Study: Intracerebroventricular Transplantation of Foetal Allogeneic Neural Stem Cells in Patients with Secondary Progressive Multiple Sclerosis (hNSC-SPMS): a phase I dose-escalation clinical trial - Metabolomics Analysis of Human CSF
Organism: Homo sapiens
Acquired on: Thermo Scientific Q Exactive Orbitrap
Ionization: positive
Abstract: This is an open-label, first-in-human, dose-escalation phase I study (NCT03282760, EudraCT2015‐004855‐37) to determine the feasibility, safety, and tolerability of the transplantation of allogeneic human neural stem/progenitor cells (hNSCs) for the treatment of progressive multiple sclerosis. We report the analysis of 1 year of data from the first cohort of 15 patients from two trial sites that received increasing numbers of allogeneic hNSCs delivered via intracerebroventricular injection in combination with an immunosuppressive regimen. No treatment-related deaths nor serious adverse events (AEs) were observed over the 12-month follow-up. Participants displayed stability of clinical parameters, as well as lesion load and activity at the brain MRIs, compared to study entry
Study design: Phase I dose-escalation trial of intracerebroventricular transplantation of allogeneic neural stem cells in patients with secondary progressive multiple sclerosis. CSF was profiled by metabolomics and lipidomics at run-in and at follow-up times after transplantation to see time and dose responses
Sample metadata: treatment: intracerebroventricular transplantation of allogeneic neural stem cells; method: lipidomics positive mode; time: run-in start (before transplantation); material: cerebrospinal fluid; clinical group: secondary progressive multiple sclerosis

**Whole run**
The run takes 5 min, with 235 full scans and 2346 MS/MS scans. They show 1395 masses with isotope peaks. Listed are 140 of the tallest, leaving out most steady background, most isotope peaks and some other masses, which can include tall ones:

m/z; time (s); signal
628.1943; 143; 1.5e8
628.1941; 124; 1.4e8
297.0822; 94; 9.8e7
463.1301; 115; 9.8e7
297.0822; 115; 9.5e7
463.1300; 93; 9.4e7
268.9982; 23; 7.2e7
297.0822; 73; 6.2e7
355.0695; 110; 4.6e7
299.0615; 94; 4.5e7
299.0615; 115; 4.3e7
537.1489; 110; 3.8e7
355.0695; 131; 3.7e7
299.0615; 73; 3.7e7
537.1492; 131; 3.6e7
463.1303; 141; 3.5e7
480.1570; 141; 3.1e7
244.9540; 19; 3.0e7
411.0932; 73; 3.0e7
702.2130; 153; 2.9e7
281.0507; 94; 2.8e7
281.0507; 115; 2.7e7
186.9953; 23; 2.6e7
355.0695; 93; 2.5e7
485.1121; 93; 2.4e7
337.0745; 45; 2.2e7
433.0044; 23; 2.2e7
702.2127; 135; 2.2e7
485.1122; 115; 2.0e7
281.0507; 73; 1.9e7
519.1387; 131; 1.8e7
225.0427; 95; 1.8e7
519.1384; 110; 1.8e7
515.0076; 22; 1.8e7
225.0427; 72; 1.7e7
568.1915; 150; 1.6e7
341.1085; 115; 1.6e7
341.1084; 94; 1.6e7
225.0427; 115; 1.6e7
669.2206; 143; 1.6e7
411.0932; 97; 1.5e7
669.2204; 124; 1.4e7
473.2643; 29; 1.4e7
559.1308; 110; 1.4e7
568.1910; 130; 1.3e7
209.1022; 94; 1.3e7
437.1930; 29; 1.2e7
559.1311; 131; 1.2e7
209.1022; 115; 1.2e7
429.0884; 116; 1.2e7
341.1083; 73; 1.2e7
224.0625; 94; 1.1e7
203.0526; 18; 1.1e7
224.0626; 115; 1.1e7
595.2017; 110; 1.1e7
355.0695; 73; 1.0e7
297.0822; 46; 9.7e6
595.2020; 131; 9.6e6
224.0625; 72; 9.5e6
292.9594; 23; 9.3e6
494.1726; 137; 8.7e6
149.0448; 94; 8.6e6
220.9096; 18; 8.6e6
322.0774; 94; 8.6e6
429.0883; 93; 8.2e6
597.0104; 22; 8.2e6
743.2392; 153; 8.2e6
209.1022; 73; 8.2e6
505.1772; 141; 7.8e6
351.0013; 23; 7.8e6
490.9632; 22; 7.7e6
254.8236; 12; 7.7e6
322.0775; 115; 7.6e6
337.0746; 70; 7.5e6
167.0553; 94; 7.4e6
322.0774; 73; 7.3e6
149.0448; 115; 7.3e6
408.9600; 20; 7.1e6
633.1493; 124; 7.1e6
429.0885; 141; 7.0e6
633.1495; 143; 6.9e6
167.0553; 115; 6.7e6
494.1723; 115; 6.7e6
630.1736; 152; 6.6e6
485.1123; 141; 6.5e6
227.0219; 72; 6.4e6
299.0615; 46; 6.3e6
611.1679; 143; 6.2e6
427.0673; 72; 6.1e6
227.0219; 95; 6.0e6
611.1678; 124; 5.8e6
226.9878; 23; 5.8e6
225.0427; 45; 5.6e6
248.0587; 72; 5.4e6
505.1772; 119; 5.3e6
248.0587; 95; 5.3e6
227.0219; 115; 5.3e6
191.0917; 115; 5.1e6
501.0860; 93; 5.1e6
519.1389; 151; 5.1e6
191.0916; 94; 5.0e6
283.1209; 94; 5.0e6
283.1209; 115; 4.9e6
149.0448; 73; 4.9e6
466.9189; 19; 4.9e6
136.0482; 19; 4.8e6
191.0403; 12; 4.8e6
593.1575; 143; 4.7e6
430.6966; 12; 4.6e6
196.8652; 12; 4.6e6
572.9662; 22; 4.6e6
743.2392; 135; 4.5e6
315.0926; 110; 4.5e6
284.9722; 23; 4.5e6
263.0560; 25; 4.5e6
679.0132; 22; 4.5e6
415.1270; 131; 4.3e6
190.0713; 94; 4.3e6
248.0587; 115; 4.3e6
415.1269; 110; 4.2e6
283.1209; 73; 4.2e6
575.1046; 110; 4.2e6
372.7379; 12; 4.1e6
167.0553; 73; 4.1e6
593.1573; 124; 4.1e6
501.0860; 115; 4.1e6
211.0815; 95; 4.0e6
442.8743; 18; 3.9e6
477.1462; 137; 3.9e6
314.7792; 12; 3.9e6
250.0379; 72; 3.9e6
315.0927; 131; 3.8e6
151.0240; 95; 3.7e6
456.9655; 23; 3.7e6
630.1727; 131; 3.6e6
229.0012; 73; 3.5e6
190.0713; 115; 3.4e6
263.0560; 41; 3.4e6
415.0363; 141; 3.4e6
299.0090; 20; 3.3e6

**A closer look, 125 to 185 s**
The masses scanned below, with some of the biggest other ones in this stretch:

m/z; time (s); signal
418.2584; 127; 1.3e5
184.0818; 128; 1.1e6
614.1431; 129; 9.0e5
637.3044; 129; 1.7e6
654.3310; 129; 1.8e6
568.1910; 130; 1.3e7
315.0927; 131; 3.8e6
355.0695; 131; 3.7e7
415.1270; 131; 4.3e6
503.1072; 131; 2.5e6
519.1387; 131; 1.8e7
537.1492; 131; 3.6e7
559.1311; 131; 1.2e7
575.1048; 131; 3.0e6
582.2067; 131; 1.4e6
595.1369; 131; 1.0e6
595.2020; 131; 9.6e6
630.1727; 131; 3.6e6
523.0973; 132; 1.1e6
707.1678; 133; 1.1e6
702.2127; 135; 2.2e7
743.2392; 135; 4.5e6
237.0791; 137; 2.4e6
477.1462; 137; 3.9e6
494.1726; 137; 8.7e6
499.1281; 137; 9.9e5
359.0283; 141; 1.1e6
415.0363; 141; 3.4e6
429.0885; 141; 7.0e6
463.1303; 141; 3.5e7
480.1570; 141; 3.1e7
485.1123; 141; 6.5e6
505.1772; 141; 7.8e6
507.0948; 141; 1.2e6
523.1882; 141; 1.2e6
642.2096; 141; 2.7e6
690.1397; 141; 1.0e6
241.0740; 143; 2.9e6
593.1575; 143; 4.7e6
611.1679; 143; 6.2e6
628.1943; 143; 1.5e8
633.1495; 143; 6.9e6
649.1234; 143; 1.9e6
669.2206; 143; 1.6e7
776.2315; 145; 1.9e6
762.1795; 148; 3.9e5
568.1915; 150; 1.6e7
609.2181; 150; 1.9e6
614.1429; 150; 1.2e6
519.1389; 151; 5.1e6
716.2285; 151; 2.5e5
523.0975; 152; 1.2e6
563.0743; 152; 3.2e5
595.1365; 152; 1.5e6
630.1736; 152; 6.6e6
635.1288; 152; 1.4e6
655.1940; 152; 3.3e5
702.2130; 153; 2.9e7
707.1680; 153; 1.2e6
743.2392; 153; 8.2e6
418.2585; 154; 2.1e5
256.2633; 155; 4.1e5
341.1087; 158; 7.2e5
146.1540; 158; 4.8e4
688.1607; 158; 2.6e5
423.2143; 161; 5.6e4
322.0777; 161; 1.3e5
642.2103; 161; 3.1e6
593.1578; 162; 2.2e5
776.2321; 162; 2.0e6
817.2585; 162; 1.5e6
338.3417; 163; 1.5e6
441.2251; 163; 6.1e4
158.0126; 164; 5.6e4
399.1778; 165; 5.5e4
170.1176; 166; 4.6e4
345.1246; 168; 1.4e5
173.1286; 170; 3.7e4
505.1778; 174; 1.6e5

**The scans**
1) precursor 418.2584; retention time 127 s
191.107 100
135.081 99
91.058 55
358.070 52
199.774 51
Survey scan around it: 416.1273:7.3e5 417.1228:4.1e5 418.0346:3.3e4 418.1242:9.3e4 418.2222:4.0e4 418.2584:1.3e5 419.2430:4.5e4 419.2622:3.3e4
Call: Ion C24H36NO5+, likely [M+NH4]+ of C24H32O5; structure open. This scan alone may not settle the call. Confidence 0.81. The spectrum may be mixed.
Annotated peaks:
m/z 135.081 C9H11O+
m/z 191.107 C12H15O2+

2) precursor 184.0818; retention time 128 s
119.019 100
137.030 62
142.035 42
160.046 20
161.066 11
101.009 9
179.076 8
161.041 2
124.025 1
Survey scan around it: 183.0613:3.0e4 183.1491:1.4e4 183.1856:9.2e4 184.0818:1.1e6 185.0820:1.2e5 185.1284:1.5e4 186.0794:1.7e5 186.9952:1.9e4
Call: Likely magnesium adduct ion: MgC7H14NO3+. Confidence 0.67.

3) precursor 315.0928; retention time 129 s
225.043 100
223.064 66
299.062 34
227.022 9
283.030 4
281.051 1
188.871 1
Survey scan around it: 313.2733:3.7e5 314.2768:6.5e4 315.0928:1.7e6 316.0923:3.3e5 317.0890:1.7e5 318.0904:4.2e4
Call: Likely siloxane background ion. Confidence 0.95.

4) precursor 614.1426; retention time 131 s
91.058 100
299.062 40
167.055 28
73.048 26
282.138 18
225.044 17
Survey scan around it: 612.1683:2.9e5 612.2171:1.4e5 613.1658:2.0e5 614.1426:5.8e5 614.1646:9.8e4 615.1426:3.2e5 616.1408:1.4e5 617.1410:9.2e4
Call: Likely siloxane background ion. Confidence 0.95.

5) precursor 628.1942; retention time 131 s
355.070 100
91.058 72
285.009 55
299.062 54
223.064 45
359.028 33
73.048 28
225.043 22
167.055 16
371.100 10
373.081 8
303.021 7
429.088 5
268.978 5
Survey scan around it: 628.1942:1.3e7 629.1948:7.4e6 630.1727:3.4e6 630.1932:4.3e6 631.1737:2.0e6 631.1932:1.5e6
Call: Likely siloxane background ion. Confidence 0.95.

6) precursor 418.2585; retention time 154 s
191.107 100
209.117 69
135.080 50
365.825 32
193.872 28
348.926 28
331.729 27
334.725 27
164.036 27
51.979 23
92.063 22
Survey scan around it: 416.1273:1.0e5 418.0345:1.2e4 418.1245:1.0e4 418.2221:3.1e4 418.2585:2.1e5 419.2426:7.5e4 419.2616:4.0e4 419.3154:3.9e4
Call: Ion C24H36NO5+, likely [M+NH4]+ of C24H32O5; structure open. This scan alone may not settle the call. Confidence 0.92.
Possible structures for C24H32O5 [M+NH4]+ (probability):
CCCOCC(O)COc1ccc(C(C)(C)c2ccc(OCC3CO3)cc2)cc1, p=0.24
CC(C)OCC(O)COc1ccc(C(C)(C)c2ccc(OCC3CO3)cc2)cc1 (in silico), p=0.14
not listed, p=0.62
Annotated peaks:
m/z 92.063 C7H8+•
m/z 135.080 C9H11O+
m/z 191.107 C12H15O2+
m/z 209.117 C12H17O3+

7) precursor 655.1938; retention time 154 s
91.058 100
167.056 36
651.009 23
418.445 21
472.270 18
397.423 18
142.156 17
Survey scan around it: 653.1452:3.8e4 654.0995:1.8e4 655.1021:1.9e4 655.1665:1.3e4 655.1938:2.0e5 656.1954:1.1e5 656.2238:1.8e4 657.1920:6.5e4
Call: Likely siloxane background ion. This scan alone may not settle the call. Confidence 0.93.

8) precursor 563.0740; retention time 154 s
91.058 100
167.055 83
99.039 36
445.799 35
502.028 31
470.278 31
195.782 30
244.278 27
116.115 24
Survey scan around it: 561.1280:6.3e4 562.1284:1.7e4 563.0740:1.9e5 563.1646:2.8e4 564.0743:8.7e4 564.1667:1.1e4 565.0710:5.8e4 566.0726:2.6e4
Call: Likely siloxane background ion. This scan alone may not settle the call. Confidence 0.93.

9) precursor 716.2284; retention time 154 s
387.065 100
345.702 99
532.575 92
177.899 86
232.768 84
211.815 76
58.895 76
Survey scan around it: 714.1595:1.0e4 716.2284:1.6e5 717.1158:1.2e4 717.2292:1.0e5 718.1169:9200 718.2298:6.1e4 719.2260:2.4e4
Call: Likely siloxane background ion. This scan alone may not settle the call. Confidence 0.93.

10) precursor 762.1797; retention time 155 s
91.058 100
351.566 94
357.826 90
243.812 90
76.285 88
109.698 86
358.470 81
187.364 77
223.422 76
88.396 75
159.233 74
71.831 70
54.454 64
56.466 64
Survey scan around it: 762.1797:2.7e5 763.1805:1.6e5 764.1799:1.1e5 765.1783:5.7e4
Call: Likely siloxane background ion. This scan alone may not settle the call. Confidence 0.93.

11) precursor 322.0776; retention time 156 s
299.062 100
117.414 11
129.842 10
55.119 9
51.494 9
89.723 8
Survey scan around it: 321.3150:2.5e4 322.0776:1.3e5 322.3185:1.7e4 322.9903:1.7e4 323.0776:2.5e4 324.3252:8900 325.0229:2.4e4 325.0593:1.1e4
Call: Likely siloxane background ion. This scan alone may not settle the call. Confidence 0.93.

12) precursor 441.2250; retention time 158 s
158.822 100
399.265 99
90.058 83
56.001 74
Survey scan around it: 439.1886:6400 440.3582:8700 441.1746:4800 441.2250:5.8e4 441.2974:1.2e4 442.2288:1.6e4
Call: Composition C24H34NaO6+; not identified further. This ion alone may not settle the call. Much of the strong signal is not assigned to this ion.

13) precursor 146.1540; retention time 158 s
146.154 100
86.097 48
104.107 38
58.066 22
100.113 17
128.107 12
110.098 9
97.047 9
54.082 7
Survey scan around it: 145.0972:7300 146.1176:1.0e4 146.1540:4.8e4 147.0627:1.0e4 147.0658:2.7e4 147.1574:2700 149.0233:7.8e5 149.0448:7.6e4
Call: Ion C8H20NO+, likely [M+H]+ of C8H19NO; structure open. Confidence 0.88.
Possible structures for C8H19NO [M+H]+ (probability):
N-ethyl-N-propylpropan-1-amine oxide, CCC[N+]([O-])(CC)CCC, p=0.31
CCCC[N+](C)([O-])CCC (in silico), p=0.06
not listed, p=0.63
Annotated peaks:
m/z 58.066 C3H8N+ loss of C5H12O
m/z 86.097 C5H12N+ loss of C3H8O
m/z 100.113 C6H14N+ loss of C2H6O
m/z 104.107 C5H14NO+ loss of C3H6
m/z 146.154 C8H20NO+ precursor

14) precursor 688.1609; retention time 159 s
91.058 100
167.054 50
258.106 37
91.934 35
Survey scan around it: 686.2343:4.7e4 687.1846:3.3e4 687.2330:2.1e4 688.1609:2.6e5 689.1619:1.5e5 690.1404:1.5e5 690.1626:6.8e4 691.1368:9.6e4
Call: Likely siloxane background ion. This scan alone may not settle the call. Confidence 0.93.

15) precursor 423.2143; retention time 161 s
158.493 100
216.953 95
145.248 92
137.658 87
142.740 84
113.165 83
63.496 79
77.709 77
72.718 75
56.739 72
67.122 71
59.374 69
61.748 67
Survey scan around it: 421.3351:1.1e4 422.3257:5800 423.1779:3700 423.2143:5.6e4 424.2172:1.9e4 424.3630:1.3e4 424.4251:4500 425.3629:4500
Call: Composition C24H32NaO5+; not identified further. This ion alone may not settle the call. Much of the strong signal is not assigned to this ion.

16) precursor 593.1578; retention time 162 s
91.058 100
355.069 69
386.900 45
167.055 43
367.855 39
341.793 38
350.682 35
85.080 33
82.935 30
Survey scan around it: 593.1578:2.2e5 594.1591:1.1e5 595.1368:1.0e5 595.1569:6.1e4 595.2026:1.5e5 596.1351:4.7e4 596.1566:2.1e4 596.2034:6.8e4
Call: Likely siloxane background ion. This scan alone may not settle the call. Confidence 0.93.

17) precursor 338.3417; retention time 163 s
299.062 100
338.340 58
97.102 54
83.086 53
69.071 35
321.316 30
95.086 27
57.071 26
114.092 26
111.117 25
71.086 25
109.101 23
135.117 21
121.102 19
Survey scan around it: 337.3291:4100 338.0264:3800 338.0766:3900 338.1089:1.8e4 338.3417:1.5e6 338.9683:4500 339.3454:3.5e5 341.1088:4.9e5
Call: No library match. No confident formula. Neutral losses: NH3 to 321.316.

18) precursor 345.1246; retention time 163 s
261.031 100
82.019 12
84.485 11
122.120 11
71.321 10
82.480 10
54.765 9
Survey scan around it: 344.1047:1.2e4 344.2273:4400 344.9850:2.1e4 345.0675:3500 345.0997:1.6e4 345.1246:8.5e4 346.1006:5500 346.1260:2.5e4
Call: Best ion formula, uncertain: C19H22O4P+. Confidence 0.54.
Annotated peaks:
m/z 261.031 C13H10O4P+ loss of C6H12

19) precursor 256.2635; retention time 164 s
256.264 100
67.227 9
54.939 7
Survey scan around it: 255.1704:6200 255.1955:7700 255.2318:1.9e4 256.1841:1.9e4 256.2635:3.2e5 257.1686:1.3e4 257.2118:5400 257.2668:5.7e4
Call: Composition C16H34NO+; not identified further. This scan alone may not settle the call.

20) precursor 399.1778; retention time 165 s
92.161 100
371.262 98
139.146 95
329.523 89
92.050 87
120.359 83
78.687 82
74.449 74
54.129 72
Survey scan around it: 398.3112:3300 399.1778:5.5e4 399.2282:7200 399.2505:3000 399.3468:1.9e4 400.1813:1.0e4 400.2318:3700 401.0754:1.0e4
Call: Best ion formula, uncertain: C21H28NaO6+. This ion alone may not settle the call. Much of the strong signal is not assigned to this ion.

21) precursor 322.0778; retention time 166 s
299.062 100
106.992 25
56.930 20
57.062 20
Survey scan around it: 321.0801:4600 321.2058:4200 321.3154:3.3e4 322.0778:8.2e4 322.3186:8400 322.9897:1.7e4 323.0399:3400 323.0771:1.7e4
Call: Likely siloxane background ion. This scan alone may not settle the call. Confidence 0.93.

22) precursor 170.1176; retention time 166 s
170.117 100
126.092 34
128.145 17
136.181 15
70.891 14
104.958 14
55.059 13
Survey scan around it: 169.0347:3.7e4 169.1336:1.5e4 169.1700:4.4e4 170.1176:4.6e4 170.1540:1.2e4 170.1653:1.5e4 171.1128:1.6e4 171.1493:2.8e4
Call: Best ion formula, uncertain: C9H16NO2+.

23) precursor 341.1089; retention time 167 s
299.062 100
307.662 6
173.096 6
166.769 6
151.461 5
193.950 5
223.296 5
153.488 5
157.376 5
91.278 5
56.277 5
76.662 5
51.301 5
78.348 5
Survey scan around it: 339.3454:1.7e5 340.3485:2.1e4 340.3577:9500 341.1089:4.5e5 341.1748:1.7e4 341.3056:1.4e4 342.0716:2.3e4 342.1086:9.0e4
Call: Likely siloxane background ion. This scan alone may not settle the call. Confidence 0.93.

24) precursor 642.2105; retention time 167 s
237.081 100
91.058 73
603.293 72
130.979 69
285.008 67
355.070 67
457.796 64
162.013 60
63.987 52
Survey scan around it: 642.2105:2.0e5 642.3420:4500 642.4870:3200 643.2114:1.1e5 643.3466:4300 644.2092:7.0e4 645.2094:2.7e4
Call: Likely siloxane background ion. This scan alone may not settle the call. Confidence 0.93.

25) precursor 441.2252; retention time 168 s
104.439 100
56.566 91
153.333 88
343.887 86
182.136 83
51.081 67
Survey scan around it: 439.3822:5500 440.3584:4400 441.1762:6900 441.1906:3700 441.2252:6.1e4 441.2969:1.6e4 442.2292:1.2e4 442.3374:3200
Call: Best ion formula, uncertain: C24H34NaO6+. This ion alone may not settle the call. Much of the strong signal is not assigned to this ion.

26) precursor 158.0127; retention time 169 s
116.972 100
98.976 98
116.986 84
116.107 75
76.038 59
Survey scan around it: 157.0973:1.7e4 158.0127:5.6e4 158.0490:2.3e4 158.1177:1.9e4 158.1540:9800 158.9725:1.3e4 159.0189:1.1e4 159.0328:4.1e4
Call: Likely inorganic or metal-containing ion. Confidence 0.80. The spectrum may be mixed.

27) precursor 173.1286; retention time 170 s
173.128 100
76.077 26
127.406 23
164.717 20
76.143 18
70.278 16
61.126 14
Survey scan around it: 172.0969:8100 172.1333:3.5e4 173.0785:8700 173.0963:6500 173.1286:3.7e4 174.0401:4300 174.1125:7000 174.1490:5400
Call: Composition C8H17N2O2+; not identified further. This scan alone may not settle the call.

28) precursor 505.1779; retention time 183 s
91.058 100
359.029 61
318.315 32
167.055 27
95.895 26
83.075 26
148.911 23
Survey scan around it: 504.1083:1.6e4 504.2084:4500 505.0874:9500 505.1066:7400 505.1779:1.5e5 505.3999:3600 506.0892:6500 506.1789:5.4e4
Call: Likely siloxane background ion. Confidence 0.95.

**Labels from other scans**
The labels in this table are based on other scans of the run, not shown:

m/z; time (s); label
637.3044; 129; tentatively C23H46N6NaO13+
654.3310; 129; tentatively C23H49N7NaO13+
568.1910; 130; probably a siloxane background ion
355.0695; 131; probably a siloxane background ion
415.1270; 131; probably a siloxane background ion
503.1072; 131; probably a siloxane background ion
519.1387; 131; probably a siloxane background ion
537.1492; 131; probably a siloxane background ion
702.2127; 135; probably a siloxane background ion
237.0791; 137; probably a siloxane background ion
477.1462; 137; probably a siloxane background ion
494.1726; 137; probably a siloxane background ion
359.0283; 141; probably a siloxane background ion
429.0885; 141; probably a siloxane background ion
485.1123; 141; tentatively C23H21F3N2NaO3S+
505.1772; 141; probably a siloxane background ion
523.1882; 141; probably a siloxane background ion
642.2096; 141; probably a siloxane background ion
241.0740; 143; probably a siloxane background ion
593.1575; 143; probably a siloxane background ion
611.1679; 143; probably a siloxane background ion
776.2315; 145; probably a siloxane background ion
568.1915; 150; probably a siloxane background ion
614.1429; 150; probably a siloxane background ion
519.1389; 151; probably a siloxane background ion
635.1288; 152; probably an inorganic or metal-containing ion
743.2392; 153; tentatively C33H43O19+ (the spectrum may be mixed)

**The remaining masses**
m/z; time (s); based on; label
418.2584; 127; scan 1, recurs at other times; probably C24H32O5 [M+NH4]+ (the spectrum may be mixed) (perhaps background, or a peak's tail)
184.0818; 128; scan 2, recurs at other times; probably a magnesium adduct ion (perhaps background, or a peak's tail)
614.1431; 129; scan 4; probably a siloxane background ion
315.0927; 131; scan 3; probably a siloxane background ion
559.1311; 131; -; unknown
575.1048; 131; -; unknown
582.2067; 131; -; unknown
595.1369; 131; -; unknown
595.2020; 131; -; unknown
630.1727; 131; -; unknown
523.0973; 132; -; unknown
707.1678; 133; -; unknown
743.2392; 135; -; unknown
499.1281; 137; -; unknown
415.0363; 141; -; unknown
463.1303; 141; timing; probably [M+H]+ of the molecule that gives 485.1123 (tentatively C23H21F3N2O3S)
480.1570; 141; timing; probably [M+NH4]+ of the molecule that gives 485.1123 (tentatively C23H21F3N2O3S)
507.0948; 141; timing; probably [M+2Na-H]+ of the molecule that gives 485.1123 (tentatively C23H21F3N2O3S)
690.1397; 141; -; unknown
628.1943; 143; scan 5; probably a siloxane background ion
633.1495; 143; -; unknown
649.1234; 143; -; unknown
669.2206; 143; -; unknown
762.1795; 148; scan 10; probably a siloxane background ion
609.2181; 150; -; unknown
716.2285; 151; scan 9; probably a siloxane background ion
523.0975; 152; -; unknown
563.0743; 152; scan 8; probably a siloxane background ion
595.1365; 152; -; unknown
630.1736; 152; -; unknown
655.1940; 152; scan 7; probably a siloxane background ion
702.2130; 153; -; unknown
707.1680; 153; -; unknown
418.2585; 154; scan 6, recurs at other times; probably C24H32O5 [M+NH4]+ (perhaps background, or a peak's tail)
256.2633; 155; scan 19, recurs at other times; probably C16H34NO+ (perhaps background, or a peak's tail)
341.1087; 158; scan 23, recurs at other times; probably a siloxane background ion (perhaps background, or a peak's tail)
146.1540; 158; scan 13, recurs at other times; probably C8H19NO [M+H]+ (perhaps background, or a peak's tail)
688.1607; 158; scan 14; probably a siloxane background ion
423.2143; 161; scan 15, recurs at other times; probably C24H32NaO5+ (the spectrum may be mixed) (perhaps background, or a peak's tail)
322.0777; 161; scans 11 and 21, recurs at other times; probably a siloxane background ion (perhaps background, or a peak's tail)
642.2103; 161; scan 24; probably a siloxane background ion
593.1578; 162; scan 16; probably a siloxane background ion
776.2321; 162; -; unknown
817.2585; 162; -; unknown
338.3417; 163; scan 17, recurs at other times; unknown (perhaps background, or a peak's tail)
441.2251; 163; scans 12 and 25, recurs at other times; probably C24H34NaO6+ (the spectrum may be mixed) (perhaps background, or a peak's tail)
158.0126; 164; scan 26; probably an inorganic or metal-containing ion
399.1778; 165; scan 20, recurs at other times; tentatively C21H28NaO6+ (the spectrum may be mixed) (perhaps background, or a peak's tail)
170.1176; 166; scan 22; tentatively C9H16NO2+
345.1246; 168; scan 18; tentatively C19H22O4P+
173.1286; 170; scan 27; probably C8H17N2O2+
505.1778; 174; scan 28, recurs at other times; probably a siloxane background ion (perhaps background, or a peak's tail)

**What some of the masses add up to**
- At 141 s, 4 masses probably come from one molecule, C23H21F3N2O3S: 485.1123 [M+Na]+, 463.1303 [M+H]+, 480.1570 [M+NH4]+ and 507.0948 [M+2Na-H]+.